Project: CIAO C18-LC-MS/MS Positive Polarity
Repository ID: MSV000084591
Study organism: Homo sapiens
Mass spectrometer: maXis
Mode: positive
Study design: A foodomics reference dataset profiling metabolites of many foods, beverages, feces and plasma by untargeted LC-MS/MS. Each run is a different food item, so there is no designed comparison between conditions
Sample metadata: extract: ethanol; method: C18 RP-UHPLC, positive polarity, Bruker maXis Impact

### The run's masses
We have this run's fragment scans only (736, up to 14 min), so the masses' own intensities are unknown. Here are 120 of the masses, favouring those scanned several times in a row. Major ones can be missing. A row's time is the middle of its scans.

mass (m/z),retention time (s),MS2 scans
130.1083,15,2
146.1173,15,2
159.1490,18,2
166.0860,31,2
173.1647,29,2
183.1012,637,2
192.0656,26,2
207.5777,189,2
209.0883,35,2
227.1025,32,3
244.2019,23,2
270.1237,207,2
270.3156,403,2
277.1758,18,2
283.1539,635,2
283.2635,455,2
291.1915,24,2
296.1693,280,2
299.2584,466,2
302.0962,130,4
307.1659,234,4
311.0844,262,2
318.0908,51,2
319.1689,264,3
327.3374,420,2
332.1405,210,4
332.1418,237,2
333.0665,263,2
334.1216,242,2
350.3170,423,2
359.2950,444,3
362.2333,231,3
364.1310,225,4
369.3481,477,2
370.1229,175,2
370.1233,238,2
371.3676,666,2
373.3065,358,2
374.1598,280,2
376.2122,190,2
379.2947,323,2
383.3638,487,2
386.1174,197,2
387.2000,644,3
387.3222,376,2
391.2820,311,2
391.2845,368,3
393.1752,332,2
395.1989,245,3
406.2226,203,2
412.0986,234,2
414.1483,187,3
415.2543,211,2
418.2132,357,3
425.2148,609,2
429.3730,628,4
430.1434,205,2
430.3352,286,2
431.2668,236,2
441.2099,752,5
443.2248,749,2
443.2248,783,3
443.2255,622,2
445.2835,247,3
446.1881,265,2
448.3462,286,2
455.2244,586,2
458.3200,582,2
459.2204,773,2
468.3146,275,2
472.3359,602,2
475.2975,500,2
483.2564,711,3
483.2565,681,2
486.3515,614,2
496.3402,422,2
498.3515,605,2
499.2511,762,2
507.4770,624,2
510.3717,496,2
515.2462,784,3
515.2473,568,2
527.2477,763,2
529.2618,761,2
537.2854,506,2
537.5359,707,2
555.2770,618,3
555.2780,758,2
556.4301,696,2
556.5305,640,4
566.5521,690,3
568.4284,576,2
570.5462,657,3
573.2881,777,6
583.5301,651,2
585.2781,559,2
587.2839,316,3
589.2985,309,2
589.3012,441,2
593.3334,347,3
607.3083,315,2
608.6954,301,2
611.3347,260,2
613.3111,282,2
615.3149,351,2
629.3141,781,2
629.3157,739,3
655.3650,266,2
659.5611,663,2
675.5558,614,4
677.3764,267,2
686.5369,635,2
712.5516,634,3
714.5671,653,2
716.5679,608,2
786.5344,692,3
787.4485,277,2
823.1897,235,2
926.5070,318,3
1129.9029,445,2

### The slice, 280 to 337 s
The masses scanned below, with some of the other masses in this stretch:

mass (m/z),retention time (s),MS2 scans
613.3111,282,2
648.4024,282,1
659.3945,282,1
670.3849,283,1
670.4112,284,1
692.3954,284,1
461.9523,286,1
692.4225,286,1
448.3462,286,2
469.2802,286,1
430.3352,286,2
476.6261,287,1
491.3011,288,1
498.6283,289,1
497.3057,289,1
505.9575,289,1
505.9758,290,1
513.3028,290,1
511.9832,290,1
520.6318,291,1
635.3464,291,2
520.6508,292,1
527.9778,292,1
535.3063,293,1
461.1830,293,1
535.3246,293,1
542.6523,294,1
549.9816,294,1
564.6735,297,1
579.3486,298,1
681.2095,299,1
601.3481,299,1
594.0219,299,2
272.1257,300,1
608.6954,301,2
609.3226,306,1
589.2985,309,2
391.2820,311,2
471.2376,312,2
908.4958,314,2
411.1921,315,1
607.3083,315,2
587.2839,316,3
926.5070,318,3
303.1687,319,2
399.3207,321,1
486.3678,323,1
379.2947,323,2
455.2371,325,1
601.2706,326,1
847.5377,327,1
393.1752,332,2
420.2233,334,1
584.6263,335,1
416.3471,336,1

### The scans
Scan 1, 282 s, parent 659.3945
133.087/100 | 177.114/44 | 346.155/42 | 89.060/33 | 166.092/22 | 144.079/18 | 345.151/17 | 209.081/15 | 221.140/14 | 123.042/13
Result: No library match. No formula scored well. Low-mass fragments fit 89.060 C4H9O2+.

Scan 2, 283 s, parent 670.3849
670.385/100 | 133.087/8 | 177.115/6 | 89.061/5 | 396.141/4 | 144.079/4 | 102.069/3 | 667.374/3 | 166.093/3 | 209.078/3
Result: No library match. No formula scored well.

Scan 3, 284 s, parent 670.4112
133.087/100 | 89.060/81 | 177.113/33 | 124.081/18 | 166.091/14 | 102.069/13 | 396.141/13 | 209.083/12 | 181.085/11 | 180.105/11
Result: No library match. No formula scored well. Low-mass fragments fit 89.060 C4H9O2+.

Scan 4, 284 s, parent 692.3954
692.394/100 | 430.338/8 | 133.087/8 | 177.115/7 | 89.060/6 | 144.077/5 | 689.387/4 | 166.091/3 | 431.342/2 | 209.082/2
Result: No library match. No formula scored well. Low-mass fragments fit 89.060 C4H9O2+.

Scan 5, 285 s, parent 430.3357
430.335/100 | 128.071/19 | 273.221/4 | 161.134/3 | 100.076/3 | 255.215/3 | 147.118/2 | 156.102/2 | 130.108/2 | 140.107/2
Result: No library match. No formula scored well. Low-mass fragments fit 140.107 C8H14NO+, 100.076 C5H10NO+.

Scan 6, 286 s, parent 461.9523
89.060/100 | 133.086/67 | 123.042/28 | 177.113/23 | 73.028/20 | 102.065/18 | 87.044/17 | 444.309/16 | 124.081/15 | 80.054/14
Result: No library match. No formula scored well. Low-mass fragments fit 133.086 C6H13O3+, 102.065 C3H8N3O+, 89.060 C4H9O2+, 87.044 C4H7O2+, 73.028 C3H5O2+.

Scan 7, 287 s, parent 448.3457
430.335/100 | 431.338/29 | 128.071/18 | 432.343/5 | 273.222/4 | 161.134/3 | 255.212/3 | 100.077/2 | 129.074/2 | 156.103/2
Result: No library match. Candidate ion formulas, none certain: C24H50NO4S+ 0.58. Top candidate: [M+H]+ of C24H49NO4S. Assuming C24H50NO4S+: assigned ions: 430.335 C24H48NO3S+, 128.071 C6H10NO2+. Neutral losses: H2O to 430.335.

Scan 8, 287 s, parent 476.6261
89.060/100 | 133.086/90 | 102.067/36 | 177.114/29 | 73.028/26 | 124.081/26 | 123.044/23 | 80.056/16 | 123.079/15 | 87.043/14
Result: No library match. No formula scored well. Low-mass fragments fit 133.086 C6H13O3+, 89.060 C4H9O2+, 87.043 C4H7O2+, 73.028 C3H5O2+.

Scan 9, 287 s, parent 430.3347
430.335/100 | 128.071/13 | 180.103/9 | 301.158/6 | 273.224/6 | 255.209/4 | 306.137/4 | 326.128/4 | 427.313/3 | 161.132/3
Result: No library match. No formula scored well. Low-mass fragments fit 161.132 C12H17+.

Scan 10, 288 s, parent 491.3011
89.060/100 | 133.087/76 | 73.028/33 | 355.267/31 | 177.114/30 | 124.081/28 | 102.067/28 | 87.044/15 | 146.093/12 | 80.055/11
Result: Tentative composition C28H43O7+. This scan alone may not settle the call.
Peaks:
87.044 C4H7O2+
73.028 C3H5O2+
Candidates, with the chance of each:
CA Succinoyl AP1 5, CC(CCC(=O)O)C1CCC2C3C(O)CC4CC(OC(=O)CCC(=O)O)CCC4(C)C3CC(O)C12C as [M+H-H2O]+ 0.11
CC(CCC(=O)O)C1CCC2C3C(=O)CC4CC(OC(=O)CCC(=O)O)CCC4(C)C3CCC12C as [M+H]+ 0.06
CC(CCC(=O)O)C1CCC2C3C(OC(=O)CCC(=O)O)CC4CC(=O)CCC4(C)C3CCC12C as [M+H]+ 0.04
other 0.79

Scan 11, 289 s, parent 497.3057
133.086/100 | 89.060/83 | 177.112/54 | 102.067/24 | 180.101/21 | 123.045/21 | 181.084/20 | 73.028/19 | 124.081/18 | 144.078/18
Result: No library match. No formula scored well. Low-mass fragments fit 133.086 C6H13O3+, 73.028 C3H5O2+.

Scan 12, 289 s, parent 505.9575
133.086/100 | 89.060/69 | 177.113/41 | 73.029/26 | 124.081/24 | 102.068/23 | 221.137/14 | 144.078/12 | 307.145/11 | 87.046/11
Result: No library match. No formula scored well. Low-mass fragments fit 133.086 C6H13O3+, 89.060 C4H9O2+, 73.029 C3H5O2+.

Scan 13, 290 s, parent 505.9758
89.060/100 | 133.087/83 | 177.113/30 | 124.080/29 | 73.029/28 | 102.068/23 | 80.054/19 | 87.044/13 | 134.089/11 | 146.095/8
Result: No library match. No formula scored well. Low-mass fragments fit 89.060 C4H9O2+, 87.044 C4H7O2+, 73.029 C3H5O2+.

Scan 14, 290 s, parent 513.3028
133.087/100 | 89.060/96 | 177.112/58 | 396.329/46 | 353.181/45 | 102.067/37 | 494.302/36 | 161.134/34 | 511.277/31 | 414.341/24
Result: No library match. No formula scored well. Low-mass fragments fit 89.060 C4H9O2+.

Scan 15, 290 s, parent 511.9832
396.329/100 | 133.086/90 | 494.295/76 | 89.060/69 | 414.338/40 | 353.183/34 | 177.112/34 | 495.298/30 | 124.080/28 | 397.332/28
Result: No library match. No formula scored well. Low-mass fragments fit 133.086 C6H13O3+, 89.060 C4H9O2+.

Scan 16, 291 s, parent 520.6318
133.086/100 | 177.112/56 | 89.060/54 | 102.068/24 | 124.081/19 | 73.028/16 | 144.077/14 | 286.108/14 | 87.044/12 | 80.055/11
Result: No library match. No formula scored well. Low-mass fragments fit 133.086 C6H13O3+, 89.060 C4H9O2+, 87.044 C4H7O2+, 73.028 C3H5O2+.

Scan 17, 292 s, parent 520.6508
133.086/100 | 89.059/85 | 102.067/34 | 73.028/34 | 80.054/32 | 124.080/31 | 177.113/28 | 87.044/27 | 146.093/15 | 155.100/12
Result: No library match. No formula scored well. Low-mass fragments fit 133.086 C6H13O3+, 89.059 C4H9O2+, 87.044 C4H7O2+, 73.028 C3H5O2+.

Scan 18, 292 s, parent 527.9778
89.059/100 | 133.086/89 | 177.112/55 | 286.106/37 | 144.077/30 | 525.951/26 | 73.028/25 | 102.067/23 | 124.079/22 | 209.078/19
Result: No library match. No formula scored well. Low-mass fragments fit 133.086 C6H13O3+, 89.059 C4H9O2+, 73.028 C3H5O2+.

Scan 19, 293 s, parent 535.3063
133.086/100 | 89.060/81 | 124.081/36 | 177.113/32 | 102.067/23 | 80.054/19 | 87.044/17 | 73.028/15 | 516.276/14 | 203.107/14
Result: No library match. No formula scored well. Low-mass fragments fit 133.086 C6H13O3+, 89.060 C4H9O2+, 87.044 C4H7O2+, 73.028 C3H5O2+.

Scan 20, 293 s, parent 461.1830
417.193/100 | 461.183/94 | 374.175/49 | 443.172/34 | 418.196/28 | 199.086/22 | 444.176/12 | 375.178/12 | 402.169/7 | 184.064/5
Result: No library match. Candidate ion formulas, none certain: C25H25N4O5+ 0.31. Neutral losses: H2O to 443.172, CO2 to 417.193.

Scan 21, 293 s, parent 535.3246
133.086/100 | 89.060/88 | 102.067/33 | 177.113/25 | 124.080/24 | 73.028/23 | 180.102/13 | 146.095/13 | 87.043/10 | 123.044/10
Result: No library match. No formula scored well. Low-mass fragments fit 133.086 C6H13O3+, 89.060 C4H9O2+, 87.043 C4H7O2+, 73.028 C3H5O2+.

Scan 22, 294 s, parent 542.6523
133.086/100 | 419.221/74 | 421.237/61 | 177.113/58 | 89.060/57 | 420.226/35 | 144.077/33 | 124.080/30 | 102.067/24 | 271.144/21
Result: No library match. No formula scored well. Low-mass fragments fit 133.086 C6H13O3+, 89.060 C4H9O2+.

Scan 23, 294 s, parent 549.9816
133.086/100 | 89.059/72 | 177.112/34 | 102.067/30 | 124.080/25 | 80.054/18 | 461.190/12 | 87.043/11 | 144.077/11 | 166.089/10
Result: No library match. No formula scored well. Low-mass fragments fit 133.086 C6H13O3+, 89.059 C4H9O2+.

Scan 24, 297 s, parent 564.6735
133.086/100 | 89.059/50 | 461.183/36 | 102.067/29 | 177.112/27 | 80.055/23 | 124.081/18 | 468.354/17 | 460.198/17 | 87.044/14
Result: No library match. No formula scored well. Low-mass fragments fit 133.086 C6H13O3+, 89.059 C4H9O2+, 87.044 C4H7O2+.

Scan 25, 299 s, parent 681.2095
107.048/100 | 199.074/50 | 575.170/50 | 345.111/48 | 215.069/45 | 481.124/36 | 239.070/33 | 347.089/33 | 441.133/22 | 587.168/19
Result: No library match. Candidate ion formulas, none certain: C25H37N4O18+ 0.11.

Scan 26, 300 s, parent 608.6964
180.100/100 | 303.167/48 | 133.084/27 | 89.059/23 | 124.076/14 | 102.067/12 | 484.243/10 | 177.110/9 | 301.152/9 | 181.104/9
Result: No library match. No formula scored well. Low-mass fragments fit 124.076 C7H10NO+, 89.059 C4H9O2+.

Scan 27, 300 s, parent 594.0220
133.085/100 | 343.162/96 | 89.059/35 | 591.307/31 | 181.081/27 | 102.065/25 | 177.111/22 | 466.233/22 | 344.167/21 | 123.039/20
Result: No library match. No formula scored well. Low-mass fragments fit 102.065 C3H8N3O+.

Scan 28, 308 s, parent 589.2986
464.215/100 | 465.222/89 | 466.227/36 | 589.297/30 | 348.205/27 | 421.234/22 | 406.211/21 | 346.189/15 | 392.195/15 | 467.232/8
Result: Likely formula C33H40N4O6 ([M+H]+, ion C33H41N4O6+).
Peaks:
589.297 C33H41N4O6+ precursor
464.215 C26H30N3O5+
421.234 C22H33N2O6+
406.211 C24H28N3O3+
392.195 C23H26N3O3+
348.205 C22H26N3O+
346.189 C22H24N3O+
Candidates for C33H40N4O6 [M+H]+, with the chance of each:
CC=C1C(=CC2=NC(=Cc3[nH]c(CC4NC(=O)C(CC)=C4C)c(C)c3CCC(=O)O)C(CCC(=O)O)=C2C)NC(=O)C1C (in silico) 0.13
other 0.87

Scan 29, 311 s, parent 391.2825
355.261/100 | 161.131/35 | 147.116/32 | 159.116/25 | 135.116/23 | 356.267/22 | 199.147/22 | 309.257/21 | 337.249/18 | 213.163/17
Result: Composition C24H39O4+; not identified further. Likely class: Steroids and steroid derivatives. This scan alone may not settle the call.
Peaks:
355.261 C24H35O2+ loss of 2 H2O
309.257 C23H33+
213.163 C16H21+
199.147 C15H19+
159.116 C12H15+
147.116 C11H15+
135.116 C10H15+
Candidates, with the chance of each:
3alpha,12beta-Dihydroxy-5beta-chol-9(11)-en-24-oic Acid, CC(CCC(=O)O)C1CCC2C3CCC4CC(O)CCC4(C)C3=CC(O)C12C as [M+H]+ 0.08
3alpha,11beta,12beta-Trihydroxy-5beta-cholan-24-oic Acid, CC(CCC(=O)O)C1CCC2C3CCC4CC(O)CCC4(C)C3C(O)C(O)C12C as [M+H-H2O]+ 0.03
3a,4b,12a-Trihydroxy-5b-cholanoic acid, CC(CCC(=O)O)C1CCC2C3CCC4C(O)C(O)CCC4(C)C3CC(O)C12C as [M+H-H2O]+ 0.03
other 0.86

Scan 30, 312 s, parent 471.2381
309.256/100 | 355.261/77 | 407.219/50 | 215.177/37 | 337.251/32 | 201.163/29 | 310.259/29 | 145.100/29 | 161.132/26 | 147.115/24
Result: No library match. No formula scored well. Low-mass fragments fit 161.132 C12H17+.

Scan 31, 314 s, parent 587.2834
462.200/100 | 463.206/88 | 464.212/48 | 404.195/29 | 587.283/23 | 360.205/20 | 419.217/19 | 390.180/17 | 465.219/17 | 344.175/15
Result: Likely formula C33H38N4O6 ([M+H]+, ion C33H39N4O6+). Likely class: Tetrapyrroles and derivatives.
Peaks:
587.283 C33H39N4O6+ precursor
462.200 C26H28N3O5+
419.217 C22H31N2O6+
404.195 C24H26N3O3+
390.180 C23H24N3O3+
360.205 C23H26N3O+
344.175 C22H22N3O+
Candidates for C33H38N4O6 [M+H]+, with the chance of each:
C=CC1=C(C)C(=O)NC1=CC1=NC(=Cc2[nH]c(CC3NC(=O)C(CC)=C3C)c(C)c2CCC(=O)O)C(CCC(=O)O)=C1C (in silico) 0.12
other 0.88

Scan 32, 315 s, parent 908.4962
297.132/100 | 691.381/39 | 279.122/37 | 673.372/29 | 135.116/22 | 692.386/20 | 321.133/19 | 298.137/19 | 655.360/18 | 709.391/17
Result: Likely formula C47H73NO16 ([M+H]+, ion C47H74NO16+).
Peaks:
692.386 C33H58NO14+
321.133 C17H21O6+
297.132 C15H21O6+
279.122 C15H19O5+
135.116 C10H15+
Candidates, with the chance of each:
Nystatin, CC1C=CC=CCCC=CC=CC=CC=CC(OC2OC(C)C(O)C(N)C2O)CC2OC(O)(CC(O)C(O)CCC(O)CC(O)CC(O)CC(=O)OC(C)C(C)C1O)CC(O)C2C(=O)O as [M+H-H2O]+ 0.14
CC1C=CC=CC=CC=CC=CC=CC=CC(OC2OC(C)C(O)C(N)C2O)CC2OC(O)(CC(O)CC(O)C(O)CCC(O)CC(O)CC(=O)OC(C)C(C)C1)CC(O)C2C(=O)O as [M+H]+ 0.12
CC1C=CC=CCCC=CC=CC=CC=CC(OC2OC(C)C(O)C(N)C2O)CC2OC(O)(CC(O)CC(O)C=CCC(O)CC(O)CC(=O)OC(C)C(C)C1O)CC(O)C2C(=O)O as [M+H]+ 0.06
CC1C=CC=CC=CC=CC=CC=CC=CC(OC2OC(C)C(O)C(N)C2O)CC2OC(O)(CCC2C(=O)O)CC(O)CC(O)C(O)CCC(O)CC(O)CC(=O)OC(C)C(C)C1O as [M+H]+ 0.05
CC1C=CC=CC=CC=CC=CC=CC=CC(OC2OC(C)C(O)C(N)C2O)CC2OC(O)(CC(O)CC(O)C(O)CCC(O)CC(O)CC(=O)OC(C)C(C)C1O)CC(O)C2C=O as [M+H]+ 0.03
other 0.60

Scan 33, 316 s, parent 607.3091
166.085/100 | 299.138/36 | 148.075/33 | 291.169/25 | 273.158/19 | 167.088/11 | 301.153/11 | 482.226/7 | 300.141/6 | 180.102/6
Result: Likely formula C33H42N4O7 ([M+H]+, ion C33H43N4O7+).
Peaks:
482.226 C26H32N3O6+
301.153 C17H21N2O3+
299.138 C17H19N2O3+
291.169 C16H23N2O3+
273.158 C16H21N2O2+
180.102 C10H14NO2+
166.085 C9H12NO2+
148.075 C9H10NO+

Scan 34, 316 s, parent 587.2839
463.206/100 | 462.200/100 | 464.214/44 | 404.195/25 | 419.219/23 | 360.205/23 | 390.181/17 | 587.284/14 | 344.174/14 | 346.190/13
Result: Likely formula C33H38N4O6 ([M+H]+, ion C33H39N4O6+).
Peaks:
587.284 C33H39N4O6+ precursor
462.200 C26H28N3O5+
404.195 C24H26N3O3+
390.181 C23H24N3O3+
360.205 C23H26N3O+
346.190 C22H24N3O+
344.174 C22H22N3O+
Candidates for C33H38N4O6 [M+H]+, with the chance of each:
C=CC1=C(C)C(=O)NC1=CC1=NC(=Cc2[nH]c(CC3NC(=O)C(CC)=C3C)c(C)c2CCC(=O)O)C(CCC(=O)O)=C1C (in silico) 0.12
other 0.88

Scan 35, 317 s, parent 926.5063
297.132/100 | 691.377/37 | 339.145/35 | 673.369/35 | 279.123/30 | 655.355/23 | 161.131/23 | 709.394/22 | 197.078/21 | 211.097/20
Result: Tentative composition C47H76NO17+. This scan alone may not settle the call.
Peaks:
691.377 C33H57NO14+•
673.369 C33H55NO13+•
339.145 C17H23O7+
297.132 C15H21O6+
279.123 C15H19O5+
211.097 C11H15O4+

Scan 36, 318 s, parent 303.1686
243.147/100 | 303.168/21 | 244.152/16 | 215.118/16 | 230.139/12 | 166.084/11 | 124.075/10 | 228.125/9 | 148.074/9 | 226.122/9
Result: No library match. Candidate ion formulas, none certain: C10H28N2O6P+ 0.12. Neutral losses: C2H4O2 to 243.147.

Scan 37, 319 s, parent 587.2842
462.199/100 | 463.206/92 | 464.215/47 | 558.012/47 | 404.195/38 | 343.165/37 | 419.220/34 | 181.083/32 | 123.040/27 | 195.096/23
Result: Likely formula C33H38N4O6 ([M+H]+, ion C33H39N4O6+). This scan alone may not settle the call.
Peaks:
404.195 C24H26N3O3+
343.165 C19H23N2O4+
195.096 C6H15N2O5+
Candidates for C33H38N4O6 [M+H]+, with the chance of each:
C=CC1=C(C)C(Cc2[nH]c(C=c3[nH]c(=CC4=NC(=O)C(C)C4=CC)c(C)c3CCC(=O)O)c(CCC(=O)O)c2C)NC1=O 0.26
other 0.74

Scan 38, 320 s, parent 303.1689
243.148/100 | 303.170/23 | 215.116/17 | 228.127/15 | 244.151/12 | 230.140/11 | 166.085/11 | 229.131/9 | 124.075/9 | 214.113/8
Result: Tentative composition C17H23N2O3+. Possibly formed in the source.
Peaks:
303.170 C17H23N2O3+ precursor
243.148 C15H19N2O+ loss of C2H4O2
230.140 C14H18N2O+•
124.075 C7H10NO+

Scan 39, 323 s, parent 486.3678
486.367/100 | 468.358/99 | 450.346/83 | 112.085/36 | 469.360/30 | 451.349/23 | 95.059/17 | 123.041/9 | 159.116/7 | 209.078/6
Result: Likely formula C29H47N3O3 ([M+H]+, ion C29H48N3O3+).
Peaks:
486.367 C29H48N3O3+ precursor
468.358 C29H46N3O2+ loss of H2O
450.346 C29H44N3O+ loss of 2 H2O
159.116 C12H15+
95.059 C5H7N2+
Candidates for C29H47N3O3 [M+H]+, with the chance of each:
CC(CCC(=O)NCCc1cnc[nH]1)C1CCC2C3CC(O)C4CC(O)CCC4(C)C3CCC12C (in silico) 0.10
other 0.90

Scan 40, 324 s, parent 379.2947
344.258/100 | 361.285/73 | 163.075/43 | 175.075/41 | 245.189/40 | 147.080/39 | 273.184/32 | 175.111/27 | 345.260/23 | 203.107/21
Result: Tentative composition C22H39N2O3+.
Peaks:
361.285 C22H37N2O2+ loss of H2O
344.258 C22H34NO2+ loss of H2O + NH3
245.189 C17H25O+
203.107 C13H15O2+
175.111 C12H15O+
175.075 C11H11O2+
163.075 C10H11O2+
147.080 C10H11O+

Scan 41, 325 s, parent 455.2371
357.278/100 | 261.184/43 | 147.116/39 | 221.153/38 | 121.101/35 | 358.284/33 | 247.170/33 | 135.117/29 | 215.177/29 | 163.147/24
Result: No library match. No formula scored well. Low-mass fragments fit 163.147 C12H19+, 147.116 C11H15+, 135.117 C10H15+, 121.101 C9H13+.

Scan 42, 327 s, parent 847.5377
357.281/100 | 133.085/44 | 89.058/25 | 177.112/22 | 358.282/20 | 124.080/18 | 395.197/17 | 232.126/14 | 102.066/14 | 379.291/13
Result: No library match. No formula scored well. Low-mass fragments fit 102.066 C3H8N3O+.

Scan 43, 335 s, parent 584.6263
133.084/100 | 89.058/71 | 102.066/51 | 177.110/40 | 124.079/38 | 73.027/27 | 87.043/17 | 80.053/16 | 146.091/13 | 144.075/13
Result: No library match. No formula scored well. Low-mass fragments fit 146.091 C5H12N3O2+, 102.066 C3H8N3O+.

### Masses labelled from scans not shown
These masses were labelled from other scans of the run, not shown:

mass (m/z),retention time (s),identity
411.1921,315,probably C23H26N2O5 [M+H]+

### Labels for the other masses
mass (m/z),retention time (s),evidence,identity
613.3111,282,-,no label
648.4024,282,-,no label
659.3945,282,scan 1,no label
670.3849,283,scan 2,no label
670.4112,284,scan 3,no label
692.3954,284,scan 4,no label
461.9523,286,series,"probably a PEG-type polymer or detergent, one of a series with steps of C2H4O"
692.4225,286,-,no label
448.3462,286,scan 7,no label
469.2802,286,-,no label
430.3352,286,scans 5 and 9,no label
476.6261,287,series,"probably a PEG-type polymer or detergent, one of a series with steps of C2H4O"
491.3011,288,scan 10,"tentatively C28H43O7+, in a PEG-type series, so probably a contaminant"
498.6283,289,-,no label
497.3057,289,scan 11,no label
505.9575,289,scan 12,no label
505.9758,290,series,"probably a PEG-type polymer or detergent, one of a series with steps of C2H4O"
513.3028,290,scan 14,no label
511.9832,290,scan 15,no label
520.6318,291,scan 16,no label
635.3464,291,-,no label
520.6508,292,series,"probably a PEG-type polymer or detergent, one of a series with steps of C2H4O"
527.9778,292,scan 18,no label
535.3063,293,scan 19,no label
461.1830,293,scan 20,no label
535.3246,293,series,"probably a PEG-type polymer or detergent, one of a series with steps of C2H4O"
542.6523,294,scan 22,no label
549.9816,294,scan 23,no label
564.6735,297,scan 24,no label
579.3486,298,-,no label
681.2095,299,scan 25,no label
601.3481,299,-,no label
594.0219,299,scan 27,no label
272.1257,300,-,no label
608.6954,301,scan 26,no label
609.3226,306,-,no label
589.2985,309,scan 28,probably C33H40N4O6 [M+H]+
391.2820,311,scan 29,probably C24H39O4+
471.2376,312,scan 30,no label
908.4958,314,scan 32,probably C47H73NO16 [M+H]+
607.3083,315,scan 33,probably C33H42N4O7 [M+H]+
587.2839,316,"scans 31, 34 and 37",probably C33H38N4O6 [M+H]+
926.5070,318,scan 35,tentatively C47H76NO17+
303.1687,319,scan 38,tentatively C17H23N2O3+
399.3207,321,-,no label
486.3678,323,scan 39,probably C29H47N3O3 [M+H]+
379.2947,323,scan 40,tentatively C22H39N2O3+
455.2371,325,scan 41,no label
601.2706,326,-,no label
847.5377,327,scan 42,no label
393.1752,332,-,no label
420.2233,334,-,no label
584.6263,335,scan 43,no label
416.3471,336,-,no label